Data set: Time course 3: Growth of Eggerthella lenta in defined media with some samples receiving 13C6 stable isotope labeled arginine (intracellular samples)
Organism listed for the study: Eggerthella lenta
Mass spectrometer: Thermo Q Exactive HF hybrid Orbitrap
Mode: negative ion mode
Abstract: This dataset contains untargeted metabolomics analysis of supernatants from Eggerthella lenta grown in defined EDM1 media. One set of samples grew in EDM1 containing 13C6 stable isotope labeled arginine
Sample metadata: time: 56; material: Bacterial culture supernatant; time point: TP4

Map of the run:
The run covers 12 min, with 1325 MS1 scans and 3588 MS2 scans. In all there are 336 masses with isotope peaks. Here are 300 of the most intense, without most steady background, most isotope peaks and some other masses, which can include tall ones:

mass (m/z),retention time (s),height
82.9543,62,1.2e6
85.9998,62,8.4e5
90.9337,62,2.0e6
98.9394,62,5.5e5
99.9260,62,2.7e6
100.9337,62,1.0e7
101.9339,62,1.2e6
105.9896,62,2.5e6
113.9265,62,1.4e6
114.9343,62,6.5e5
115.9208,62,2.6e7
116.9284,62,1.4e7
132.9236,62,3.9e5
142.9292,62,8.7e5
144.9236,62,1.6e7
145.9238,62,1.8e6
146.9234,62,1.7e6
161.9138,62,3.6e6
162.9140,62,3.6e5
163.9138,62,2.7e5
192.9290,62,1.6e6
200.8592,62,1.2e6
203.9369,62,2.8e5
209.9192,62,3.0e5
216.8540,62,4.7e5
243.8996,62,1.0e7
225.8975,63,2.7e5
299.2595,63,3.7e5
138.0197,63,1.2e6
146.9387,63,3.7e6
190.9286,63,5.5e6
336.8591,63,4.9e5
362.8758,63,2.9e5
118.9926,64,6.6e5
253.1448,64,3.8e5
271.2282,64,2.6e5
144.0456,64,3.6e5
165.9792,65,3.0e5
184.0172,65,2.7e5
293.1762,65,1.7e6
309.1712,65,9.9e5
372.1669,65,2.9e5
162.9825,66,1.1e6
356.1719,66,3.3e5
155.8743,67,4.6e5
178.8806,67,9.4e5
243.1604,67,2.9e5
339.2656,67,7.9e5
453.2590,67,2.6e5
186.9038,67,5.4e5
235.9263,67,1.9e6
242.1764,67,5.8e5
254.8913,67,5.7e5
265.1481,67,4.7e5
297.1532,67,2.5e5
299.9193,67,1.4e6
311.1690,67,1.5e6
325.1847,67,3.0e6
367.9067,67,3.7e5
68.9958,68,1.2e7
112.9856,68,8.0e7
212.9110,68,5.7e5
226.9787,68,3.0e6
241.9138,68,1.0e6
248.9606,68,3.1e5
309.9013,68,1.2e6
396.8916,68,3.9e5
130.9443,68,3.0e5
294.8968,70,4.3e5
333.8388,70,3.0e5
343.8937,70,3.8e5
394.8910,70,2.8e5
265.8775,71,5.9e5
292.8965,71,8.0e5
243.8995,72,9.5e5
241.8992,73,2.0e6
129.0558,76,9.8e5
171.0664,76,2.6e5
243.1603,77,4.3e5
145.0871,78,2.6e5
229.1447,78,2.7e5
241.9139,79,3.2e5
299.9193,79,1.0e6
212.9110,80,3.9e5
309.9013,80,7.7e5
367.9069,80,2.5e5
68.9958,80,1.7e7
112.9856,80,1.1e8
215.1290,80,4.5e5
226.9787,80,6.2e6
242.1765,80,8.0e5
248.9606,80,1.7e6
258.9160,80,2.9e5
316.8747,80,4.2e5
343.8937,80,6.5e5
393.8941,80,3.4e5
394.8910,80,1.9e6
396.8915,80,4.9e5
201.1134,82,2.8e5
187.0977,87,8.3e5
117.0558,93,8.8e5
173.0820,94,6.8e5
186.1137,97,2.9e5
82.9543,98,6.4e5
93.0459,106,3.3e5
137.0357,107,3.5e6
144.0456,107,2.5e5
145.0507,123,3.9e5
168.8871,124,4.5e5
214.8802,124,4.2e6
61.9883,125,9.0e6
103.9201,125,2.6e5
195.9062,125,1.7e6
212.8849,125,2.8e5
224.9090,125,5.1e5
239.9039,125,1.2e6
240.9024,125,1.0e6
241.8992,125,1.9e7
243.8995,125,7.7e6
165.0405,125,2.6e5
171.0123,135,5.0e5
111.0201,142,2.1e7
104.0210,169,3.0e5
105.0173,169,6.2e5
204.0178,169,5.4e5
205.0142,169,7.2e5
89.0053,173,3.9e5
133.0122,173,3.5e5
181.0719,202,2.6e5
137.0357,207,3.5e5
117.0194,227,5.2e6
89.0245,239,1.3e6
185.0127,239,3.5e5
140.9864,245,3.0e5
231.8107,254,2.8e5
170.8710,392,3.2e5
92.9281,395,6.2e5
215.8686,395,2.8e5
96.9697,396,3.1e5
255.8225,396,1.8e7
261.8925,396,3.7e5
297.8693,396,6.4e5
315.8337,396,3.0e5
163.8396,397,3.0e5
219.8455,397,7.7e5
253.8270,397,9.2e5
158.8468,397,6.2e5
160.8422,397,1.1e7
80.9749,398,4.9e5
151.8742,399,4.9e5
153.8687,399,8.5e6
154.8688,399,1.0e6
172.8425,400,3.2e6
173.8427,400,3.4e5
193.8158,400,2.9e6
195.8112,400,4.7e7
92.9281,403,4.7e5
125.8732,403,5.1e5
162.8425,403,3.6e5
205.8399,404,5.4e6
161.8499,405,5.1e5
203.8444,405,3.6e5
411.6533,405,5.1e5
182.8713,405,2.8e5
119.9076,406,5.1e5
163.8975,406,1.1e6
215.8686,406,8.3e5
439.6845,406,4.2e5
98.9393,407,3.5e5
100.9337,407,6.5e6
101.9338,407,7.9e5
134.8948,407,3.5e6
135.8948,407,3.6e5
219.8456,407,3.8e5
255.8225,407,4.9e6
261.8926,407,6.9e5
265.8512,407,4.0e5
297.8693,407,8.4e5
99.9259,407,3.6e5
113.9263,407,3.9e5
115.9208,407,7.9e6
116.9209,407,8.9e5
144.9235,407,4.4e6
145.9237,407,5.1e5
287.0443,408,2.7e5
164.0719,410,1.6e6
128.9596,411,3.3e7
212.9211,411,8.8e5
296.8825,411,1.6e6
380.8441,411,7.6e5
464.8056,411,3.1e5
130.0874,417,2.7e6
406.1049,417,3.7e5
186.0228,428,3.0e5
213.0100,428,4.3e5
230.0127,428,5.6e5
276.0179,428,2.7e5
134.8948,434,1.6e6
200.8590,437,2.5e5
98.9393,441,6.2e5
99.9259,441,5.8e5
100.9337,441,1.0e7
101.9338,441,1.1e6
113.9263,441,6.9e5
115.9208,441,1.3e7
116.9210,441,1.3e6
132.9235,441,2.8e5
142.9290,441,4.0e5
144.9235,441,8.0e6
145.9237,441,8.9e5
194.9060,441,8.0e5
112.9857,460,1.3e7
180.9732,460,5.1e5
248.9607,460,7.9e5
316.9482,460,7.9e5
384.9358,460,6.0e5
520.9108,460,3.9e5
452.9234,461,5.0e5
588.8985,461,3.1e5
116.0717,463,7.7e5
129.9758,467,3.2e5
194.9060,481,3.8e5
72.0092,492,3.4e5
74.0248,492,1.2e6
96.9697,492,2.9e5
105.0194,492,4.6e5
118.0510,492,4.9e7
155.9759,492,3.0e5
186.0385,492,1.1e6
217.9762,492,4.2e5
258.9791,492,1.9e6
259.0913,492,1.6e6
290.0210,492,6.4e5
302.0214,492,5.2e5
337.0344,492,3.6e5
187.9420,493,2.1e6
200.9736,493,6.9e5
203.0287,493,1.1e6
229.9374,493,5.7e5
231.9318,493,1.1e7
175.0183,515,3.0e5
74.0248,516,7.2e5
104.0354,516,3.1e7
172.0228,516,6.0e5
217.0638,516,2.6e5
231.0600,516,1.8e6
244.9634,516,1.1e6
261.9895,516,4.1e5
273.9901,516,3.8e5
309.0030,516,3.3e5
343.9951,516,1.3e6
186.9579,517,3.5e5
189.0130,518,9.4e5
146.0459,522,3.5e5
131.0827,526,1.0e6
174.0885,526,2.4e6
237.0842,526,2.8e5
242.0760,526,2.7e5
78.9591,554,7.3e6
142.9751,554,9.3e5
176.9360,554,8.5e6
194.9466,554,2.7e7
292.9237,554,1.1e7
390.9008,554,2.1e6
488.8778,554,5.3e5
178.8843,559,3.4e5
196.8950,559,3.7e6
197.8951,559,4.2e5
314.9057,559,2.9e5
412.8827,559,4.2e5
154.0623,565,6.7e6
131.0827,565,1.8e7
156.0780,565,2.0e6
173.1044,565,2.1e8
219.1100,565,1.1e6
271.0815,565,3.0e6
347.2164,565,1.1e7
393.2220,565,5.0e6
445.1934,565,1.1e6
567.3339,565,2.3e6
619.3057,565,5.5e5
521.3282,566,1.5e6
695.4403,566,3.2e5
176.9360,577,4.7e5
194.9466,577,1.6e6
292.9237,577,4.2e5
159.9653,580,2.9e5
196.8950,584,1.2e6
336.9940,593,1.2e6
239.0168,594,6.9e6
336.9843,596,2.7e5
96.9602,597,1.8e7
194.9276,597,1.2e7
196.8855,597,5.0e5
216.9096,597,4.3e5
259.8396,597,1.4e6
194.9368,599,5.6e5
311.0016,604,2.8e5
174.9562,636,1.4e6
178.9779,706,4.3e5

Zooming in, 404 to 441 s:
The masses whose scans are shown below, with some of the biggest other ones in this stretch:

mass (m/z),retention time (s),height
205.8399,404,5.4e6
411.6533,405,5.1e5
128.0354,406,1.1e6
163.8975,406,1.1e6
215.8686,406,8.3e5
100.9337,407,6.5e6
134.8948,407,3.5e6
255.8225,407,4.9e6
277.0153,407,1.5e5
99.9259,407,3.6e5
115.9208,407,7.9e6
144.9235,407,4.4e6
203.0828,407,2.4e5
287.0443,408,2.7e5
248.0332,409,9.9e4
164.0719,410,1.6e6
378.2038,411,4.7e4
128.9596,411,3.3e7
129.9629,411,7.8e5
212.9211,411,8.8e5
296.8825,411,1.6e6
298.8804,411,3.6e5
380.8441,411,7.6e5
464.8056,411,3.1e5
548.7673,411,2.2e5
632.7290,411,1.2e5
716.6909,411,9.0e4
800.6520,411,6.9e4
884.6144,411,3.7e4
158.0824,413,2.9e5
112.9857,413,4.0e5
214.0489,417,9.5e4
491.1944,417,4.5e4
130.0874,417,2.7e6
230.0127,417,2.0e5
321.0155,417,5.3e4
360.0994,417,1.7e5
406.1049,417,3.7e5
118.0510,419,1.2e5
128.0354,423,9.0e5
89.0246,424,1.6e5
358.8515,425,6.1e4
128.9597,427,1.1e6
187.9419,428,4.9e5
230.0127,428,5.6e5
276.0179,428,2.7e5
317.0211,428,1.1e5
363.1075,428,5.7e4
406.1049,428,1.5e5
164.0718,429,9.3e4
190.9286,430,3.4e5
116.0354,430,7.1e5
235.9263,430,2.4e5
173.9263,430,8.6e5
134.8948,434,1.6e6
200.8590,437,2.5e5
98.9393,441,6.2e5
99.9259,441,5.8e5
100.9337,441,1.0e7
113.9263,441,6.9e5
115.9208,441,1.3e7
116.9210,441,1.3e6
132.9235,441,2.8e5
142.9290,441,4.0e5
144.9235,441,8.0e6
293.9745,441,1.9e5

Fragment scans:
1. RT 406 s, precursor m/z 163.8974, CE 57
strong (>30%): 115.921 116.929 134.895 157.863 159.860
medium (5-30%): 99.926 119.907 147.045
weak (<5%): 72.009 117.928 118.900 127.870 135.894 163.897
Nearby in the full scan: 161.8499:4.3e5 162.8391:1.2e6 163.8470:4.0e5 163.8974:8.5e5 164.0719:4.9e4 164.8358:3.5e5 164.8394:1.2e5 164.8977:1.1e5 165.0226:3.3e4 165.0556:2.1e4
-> Reads as inorganic or metal-containing ion.

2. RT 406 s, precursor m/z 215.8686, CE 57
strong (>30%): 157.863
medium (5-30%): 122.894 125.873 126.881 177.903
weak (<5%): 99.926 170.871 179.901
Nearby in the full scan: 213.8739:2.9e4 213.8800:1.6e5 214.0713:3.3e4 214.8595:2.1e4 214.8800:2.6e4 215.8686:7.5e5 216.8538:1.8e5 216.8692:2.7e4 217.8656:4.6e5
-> Reads as inorganic or metal-containing ion.

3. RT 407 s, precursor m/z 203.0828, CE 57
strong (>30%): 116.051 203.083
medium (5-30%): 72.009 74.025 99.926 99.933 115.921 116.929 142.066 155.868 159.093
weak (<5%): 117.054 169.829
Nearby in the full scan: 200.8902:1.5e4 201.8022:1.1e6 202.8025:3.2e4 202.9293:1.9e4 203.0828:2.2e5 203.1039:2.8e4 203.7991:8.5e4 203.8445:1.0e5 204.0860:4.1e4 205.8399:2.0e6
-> Tentative: Tryptophan (C11H12N2O2, [M-H]-), NC(Cc1c[nH]c2ccccc12)C(=O)O, or a close isomer.
Assigned peaks: 72.009: C2H2NO2-; 74.025: C2H4NO2-; 116.051: C8H6N- (loss of C3H5NO2); 142.066: C10H8N- (loss of CH3NO2); 159.093: C10H11N2- (loss of CO2); 203.083: C11H11N2O2- (precursor)

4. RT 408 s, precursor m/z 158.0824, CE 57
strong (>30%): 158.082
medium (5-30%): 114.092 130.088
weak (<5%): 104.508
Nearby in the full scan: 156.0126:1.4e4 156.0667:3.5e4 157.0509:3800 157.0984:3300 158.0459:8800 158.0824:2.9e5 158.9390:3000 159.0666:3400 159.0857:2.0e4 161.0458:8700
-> C7H12NO3-; most likely C7H13NO3 as [M-H]-. No structure assigned. Class: Carboxylic acids and derivatives.
Assigned peaks: 114.092: C6H12NO- (loss of CO2); 130.088: C6H12NO2- (loss of CO); 158.082: C7H12NO3- (precursor)
Structure candidates for C7H13NO3 [M-H]-, most likely first: 2-formamido-4-methylpentanoic acid, CC(C)CC(NC=O)C(=O)O, p=0.19; 2-formamido-3-methylpentanoic acid, CCC(C)C(NC=O)C(=O)O, p=0.10; 3-amino-5-methyl-2-oxohexanoic acid, CC(C)CC(N)C(=O)C(=O)O, p=0.09; 2-[formyl(methyl)amino]pentanoic acid, CCCC(C(=O)O)N(C)C=O, p=0.05; not listed, p=0.57

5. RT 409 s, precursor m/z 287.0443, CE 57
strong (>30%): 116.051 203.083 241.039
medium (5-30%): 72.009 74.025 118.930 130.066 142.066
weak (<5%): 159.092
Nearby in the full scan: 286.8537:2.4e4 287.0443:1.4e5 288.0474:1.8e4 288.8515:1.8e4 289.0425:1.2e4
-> Neutral losses: CH2O2 to 241.039. Formula candidates: C11H12ClN2O5-, score 0.51. Under C11H12ClN2O5-: assigned product ions: 241.039 C10H10ClN2O3-, 142.066 C10H8N-, 130.066 C9H8N-, 116.051 C8H6N-, 74.025 C2H4NO2-, 72.009 C2H2NO2-. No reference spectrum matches.

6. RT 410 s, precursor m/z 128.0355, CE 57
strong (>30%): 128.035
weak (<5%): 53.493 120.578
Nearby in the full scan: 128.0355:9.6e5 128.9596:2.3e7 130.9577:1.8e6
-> The ion is C5H6NO3-. This scan alone may not settle the call.

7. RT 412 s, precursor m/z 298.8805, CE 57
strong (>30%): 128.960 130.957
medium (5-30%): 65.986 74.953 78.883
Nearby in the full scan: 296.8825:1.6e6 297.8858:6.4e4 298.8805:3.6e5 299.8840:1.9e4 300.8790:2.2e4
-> Reads as inorganic or metal-containing ion.

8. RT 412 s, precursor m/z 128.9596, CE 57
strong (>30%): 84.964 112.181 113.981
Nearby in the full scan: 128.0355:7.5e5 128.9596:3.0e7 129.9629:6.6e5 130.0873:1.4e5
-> Reads as inorganic or metal-containing ion. This scan alone may not settle the call.

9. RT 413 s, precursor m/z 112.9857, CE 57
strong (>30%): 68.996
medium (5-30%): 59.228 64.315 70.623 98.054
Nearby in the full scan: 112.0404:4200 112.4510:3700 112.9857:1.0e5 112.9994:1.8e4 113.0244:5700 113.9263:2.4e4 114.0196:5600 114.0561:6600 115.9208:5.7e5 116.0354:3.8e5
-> Likely Trifluoroacetic acid, O=C(O)C(F)(F)F (C2HF3O2, [M-H]-). This scan alone may not settle the call.
Assigned peaks: 68.996: CF3- (loss of CO2)
Structure candidates for C2HF3O2 [M-H]-, most likely first: Trifluoroacetic acid, O=C(O)C(F)(F)F, p=0.76; not listed, p=0.24

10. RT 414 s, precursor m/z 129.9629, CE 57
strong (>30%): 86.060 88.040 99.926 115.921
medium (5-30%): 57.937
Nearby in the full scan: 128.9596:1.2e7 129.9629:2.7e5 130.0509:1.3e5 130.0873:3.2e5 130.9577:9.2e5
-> Reads as inorganic or metal-containing ion. The spectrum may be mixed.

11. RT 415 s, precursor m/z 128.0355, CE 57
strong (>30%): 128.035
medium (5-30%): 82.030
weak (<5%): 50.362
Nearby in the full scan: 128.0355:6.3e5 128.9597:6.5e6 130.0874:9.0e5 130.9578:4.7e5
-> The ion is C5H6NO3-. This scan alone may not settle the call.
Assigned peaks: 82.030: C4H4NO- (loss of CH2O2); 128.035: C5H6NO3- (precursor)

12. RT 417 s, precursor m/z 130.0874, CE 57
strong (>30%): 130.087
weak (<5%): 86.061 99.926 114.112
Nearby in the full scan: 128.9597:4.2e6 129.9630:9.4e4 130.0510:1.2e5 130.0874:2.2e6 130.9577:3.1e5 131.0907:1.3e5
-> Ion formula probably C6H12NO2-.

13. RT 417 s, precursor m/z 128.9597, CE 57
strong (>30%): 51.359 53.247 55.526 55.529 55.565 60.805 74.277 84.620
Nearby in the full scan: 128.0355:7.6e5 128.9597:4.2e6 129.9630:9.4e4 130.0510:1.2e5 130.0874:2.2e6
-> Reads as inorganic or metal-containing ion. This scan alone may not settle the call.

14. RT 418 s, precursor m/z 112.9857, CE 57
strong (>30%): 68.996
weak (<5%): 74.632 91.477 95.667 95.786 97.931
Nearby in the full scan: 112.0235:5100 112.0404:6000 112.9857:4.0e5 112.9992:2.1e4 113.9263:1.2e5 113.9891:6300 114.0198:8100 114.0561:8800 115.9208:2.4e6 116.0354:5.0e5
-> Likely Trifluoroacetic acid, O=C(O)C(F)(F)F (C2HF3O2, [M-H]-).
Assigned peaks: 68.996: CF3- (loss of CO2)
Structure candidates for C2HF3O2 [M-H]-, most likely first: Trifluoroacetic acid, O=C(O)C(F)(F)F, p=0.82; not listed, p=0.18

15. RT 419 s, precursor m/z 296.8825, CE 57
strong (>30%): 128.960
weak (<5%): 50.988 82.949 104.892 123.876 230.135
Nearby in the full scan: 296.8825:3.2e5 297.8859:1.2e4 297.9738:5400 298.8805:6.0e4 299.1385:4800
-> Reads as inorganic or metal-containing ion.

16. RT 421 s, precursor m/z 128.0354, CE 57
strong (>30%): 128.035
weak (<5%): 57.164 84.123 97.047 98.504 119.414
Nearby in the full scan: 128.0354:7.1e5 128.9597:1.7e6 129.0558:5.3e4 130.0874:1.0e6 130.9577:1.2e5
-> The ion is C5H6NO3-. This scan alone may not settle the call.

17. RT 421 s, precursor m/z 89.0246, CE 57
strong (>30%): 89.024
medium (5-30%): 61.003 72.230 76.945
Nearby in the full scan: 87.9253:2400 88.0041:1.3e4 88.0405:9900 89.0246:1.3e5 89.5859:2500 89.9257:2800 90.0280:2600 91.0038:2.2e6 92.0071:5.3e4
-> Ion formula probably C3H5O3-. This scan alone may not settle the call.

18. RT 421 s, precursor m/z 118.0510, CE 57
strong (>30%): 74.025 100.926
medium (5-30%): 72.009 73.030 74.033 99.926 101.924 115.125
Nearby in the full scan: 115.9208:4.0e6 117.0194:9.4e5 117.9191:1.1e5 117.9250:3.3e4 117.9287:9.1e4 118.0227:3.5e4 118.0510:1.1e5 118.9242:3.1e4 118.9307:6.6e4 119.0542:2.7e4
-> No formula scored well. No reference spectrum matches. The spectrum may be mixed.

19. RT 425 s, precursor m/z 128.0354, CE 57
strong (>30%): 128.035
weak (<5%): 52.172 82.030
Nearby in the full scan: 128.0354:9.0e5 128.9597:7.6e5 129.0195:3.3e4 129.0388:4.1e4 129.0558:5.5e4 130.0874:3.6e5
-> The ion is C5H6NO3-. This scan alone may not settle the call.
Assigned peaks: 82.030: C4H4NO- (loss of CH2O2); 128.035: C5H6NO3- (precursor)

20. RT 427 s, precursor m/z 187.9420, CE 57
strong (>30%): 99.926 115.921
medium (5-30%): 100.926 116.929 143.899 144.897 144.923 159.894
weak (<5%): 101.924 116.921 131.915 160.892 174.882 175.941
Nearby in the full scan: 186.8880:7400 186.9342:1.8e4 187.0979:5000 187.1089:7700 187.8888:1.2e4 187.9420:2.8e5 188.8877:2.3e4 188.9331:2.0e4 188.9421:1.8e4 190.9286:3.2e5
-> Reads as inorganic or metal-containing ion.

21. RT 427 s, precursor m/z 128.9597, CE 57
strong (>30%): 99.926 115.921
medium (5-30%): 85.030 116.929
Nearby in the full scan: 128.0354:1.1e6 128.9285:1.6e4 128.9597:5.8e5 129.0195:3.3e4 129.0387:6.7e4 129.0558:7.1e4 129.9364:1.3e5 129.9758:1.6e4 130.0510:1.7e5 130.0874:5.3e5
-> Reads as inorganic or metal-containing ion.

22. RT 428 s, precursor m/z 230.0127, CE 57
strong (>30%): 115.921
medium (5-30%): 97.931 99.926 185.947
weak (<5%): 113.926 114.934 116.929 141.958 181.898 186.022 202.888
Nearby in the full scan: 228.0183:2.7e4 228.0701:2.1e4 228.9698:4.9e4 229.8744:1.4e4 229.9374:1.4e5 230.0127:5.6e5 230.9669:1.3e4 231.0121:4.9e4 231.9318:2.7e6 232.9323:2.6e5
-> Reads as inorganic or metal-containing ion.

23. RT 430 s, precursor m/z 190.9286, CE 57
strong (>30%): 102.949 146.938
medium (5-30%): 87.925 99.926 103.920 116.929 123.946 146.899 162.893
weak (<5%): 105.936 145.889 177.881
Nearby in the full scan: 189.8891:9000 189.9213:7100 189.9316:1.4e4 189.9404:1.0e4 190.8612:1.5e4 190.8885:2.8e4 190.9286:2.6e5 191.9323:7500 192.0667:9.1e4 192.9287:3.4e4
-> Reads as inorganic or metal-containing ion.

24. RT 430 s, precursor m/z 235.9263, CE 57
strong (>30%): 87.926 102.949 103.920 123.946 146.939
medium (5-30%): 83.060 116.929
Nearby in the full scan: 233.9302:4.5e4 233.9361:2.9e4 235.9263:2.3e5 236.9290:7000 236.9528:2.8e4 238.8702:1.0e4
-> Reads as inorganic or metal-containing ion.

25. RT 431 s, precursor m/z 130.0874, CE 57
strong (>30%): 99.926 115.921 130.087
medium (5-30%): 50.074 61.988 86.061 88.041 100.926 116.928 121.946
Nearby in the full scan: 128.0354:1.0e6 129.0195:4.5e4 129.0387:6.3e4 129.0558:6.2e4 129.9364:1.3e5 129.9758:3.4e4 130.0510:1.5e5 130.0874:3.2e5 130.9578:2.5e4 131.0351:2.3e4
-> Ion formula probably C6H12NO2-. Much of the strong signal is not assigned to this ion. The spectrum may be mixed.

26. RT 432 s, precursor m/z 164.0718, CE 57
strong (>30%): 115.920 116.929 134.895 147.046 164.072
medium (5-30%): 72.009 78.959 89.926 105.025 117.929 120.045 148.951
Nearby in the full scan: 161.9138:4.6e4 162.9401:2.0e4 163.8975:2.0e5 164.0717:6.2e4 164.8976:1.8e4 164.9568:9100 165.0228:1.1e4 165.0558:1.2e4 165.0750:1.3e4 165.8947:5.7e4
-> The ion is C9H10NO2-. Much of the strong signal is not assigned to this ion. The spectrum may be mixed.

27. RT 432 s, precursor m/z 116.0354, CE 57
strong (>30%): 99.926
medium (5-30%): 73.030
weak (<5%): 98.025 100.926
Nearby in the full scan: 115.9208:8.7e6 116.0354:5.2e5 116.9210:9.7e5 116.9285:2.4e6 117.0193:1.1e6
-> The ion is C4H6NO3-. Much of the strong signal is not assigned to this ion. The spectrum may be mixed.

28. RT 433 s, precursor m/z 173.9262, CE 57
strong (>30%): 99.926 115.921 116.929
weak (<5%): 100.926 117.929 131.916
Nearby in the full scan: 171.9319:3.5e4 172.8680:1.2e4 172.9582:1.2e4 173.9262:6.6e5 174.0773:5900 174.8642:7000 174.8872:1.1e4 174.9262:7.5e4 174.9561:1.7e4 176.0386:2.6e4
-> Reads as metal adduct ion.

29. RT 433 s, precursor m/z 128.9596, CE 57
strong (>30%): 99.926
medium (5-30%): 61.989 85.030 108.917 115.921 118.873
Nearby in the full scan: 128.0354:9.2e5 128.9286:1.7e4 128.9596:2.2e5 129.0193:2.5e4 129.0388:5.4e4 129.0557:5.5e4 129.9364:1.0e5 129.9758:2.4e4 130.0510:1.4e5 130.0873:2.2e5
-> Reads as inorganic or metal-containing ion.

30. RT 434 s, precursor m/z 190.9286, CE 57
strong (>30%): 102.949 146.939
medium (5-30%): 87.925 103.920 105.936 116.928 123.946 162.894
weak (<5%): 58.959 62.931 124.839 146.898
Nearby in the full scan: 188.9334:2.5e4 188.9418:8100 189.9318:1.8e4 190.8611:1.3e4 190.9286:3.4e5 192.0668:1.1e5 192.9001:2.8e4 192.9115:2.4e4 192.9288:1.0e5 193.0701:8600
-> Reads as inorganic or metal-containing ion.

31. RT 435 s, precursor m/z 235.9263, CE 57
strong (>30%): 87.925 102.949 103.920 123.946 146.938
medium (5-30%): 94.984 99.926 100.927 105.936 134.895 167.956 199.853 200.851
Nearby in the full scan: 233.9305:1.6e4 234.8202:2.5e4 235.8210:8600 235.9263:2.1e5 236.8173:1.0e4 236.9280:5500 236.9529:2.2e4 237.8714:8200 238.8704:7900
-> Reads as inorganic or metal-containing ion.

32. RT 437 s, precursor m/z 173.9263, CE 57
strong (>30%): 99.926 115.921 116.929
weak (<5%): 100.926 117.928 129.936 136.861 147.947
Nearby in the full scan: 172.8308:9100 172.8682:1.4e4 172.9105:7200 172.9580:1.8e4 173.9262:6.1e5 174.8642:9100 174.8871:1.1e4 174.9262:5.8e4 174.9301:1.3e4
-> Reads as inorganic or metal-containing ion.

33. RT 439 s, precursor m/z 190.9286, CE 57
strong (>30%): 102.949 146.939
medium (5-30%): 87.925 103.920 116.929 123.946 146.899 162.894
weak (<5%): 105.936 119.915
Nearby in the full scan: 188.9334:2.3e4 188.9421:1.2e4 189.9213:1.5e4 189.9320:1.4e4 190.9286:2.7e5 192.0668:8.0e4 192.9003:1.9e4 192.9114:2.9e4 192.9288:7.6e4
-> Reads as inorganic or metal-containing ion.

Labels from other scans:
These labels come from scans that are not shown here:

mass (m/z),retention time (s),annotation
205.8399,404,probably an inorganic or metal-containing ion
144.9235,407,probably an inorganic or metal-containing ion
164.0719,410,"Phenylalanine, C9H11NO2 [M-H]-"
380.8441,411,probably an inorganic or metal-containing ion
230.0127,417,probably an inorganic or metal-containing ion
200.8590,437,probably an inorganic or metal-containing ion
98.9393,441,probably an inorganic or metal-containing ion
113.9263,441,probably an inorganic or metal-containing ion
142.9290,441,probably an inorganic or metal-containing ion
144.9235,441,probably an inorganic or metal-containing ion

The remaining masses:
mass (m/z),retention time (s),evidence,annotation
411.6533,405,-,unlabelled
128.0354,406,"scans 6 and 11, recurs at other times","probably C5H6NO3- (perhaps background, or a peak's tail)"
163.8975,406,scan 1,probably an inorganic or metal-containing ion
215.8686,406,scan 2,probably an inorganic or metal-containing ion
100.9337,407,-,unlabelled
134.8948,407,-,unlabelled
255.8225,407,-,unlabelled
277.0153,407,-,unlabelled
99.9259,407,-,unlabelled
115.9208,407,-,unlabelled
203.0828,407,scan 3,"tentatively Tryptophan or an isomer, C11H12N2O2 [M-H]-"
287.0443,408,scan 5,unlabelled
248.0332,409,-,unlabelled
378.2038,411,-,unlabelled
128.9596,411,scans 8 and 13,probably an inorganic or metal-containing ion
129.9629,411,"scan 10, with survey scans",probably an isotope peak of 128.9596
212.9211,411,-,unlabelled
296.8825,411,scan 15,probably an inorganic or metal-containing ion
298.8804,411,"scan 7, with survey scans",probably an isotope peak of 296.8825
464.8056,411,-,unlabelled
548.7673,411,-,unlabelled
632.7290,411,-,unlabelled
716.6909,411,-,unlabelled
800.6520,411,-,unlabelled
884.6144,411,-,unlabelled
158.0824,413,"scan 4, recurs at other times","probably C7H13NO3 [M-H]- (perhaps background, or a peak's tail)"
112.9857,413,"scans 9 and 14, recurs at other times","likely Trifluoroacetic acid, C2HF3O2 [M-H]-, usually a lab contaminant (perhaps background, or a peak's tail)"
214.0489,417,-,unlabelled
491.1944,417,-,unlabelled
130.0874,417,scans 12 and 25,tentatively C6H12NO2-
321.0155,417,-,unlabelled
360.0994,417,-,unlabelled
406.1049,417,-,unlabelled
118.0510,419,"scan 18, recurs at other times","unlabelled (perhaps background, or a peak's tail)"
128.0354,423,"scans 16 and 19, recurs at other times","probably C5H6NO3- (perhaps background, or a peak's tail)"
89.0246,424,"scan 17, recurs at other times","tentatively C3H5O3- (perhaps background, or a peak's tail)"
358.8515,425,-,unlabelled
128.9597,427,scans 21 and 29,probably an inorganic or metal-containing ion
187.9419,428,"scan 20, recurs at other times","probably an inorganic or metal-containing ion (perhaps background, or a peak's tail)"
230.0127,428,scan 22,probably an inorganic or metal-containing ion
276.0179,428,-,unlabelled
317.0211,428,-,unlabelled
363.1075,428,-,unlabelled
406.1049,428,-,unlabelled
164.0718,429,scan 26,probably C9H10NO2- (the spectrum may be mixed)
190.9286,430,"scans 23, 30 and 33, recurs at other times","probably an inorganic or metal-containing ion (perhaps background, or a peak's tail)"
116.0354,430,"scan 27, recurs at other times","probably C4H6NO3- (the spectrum may be mixed) (perhaps background, or a peak's tail)"
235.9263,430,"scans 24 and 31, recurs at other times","probably an inorganic or metal-containing ion (perhaps background, or a peak's tail)"
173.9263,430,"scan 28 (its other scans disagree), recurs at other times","probably a metal adduct ion (perhaps background, or a peak's tail)"
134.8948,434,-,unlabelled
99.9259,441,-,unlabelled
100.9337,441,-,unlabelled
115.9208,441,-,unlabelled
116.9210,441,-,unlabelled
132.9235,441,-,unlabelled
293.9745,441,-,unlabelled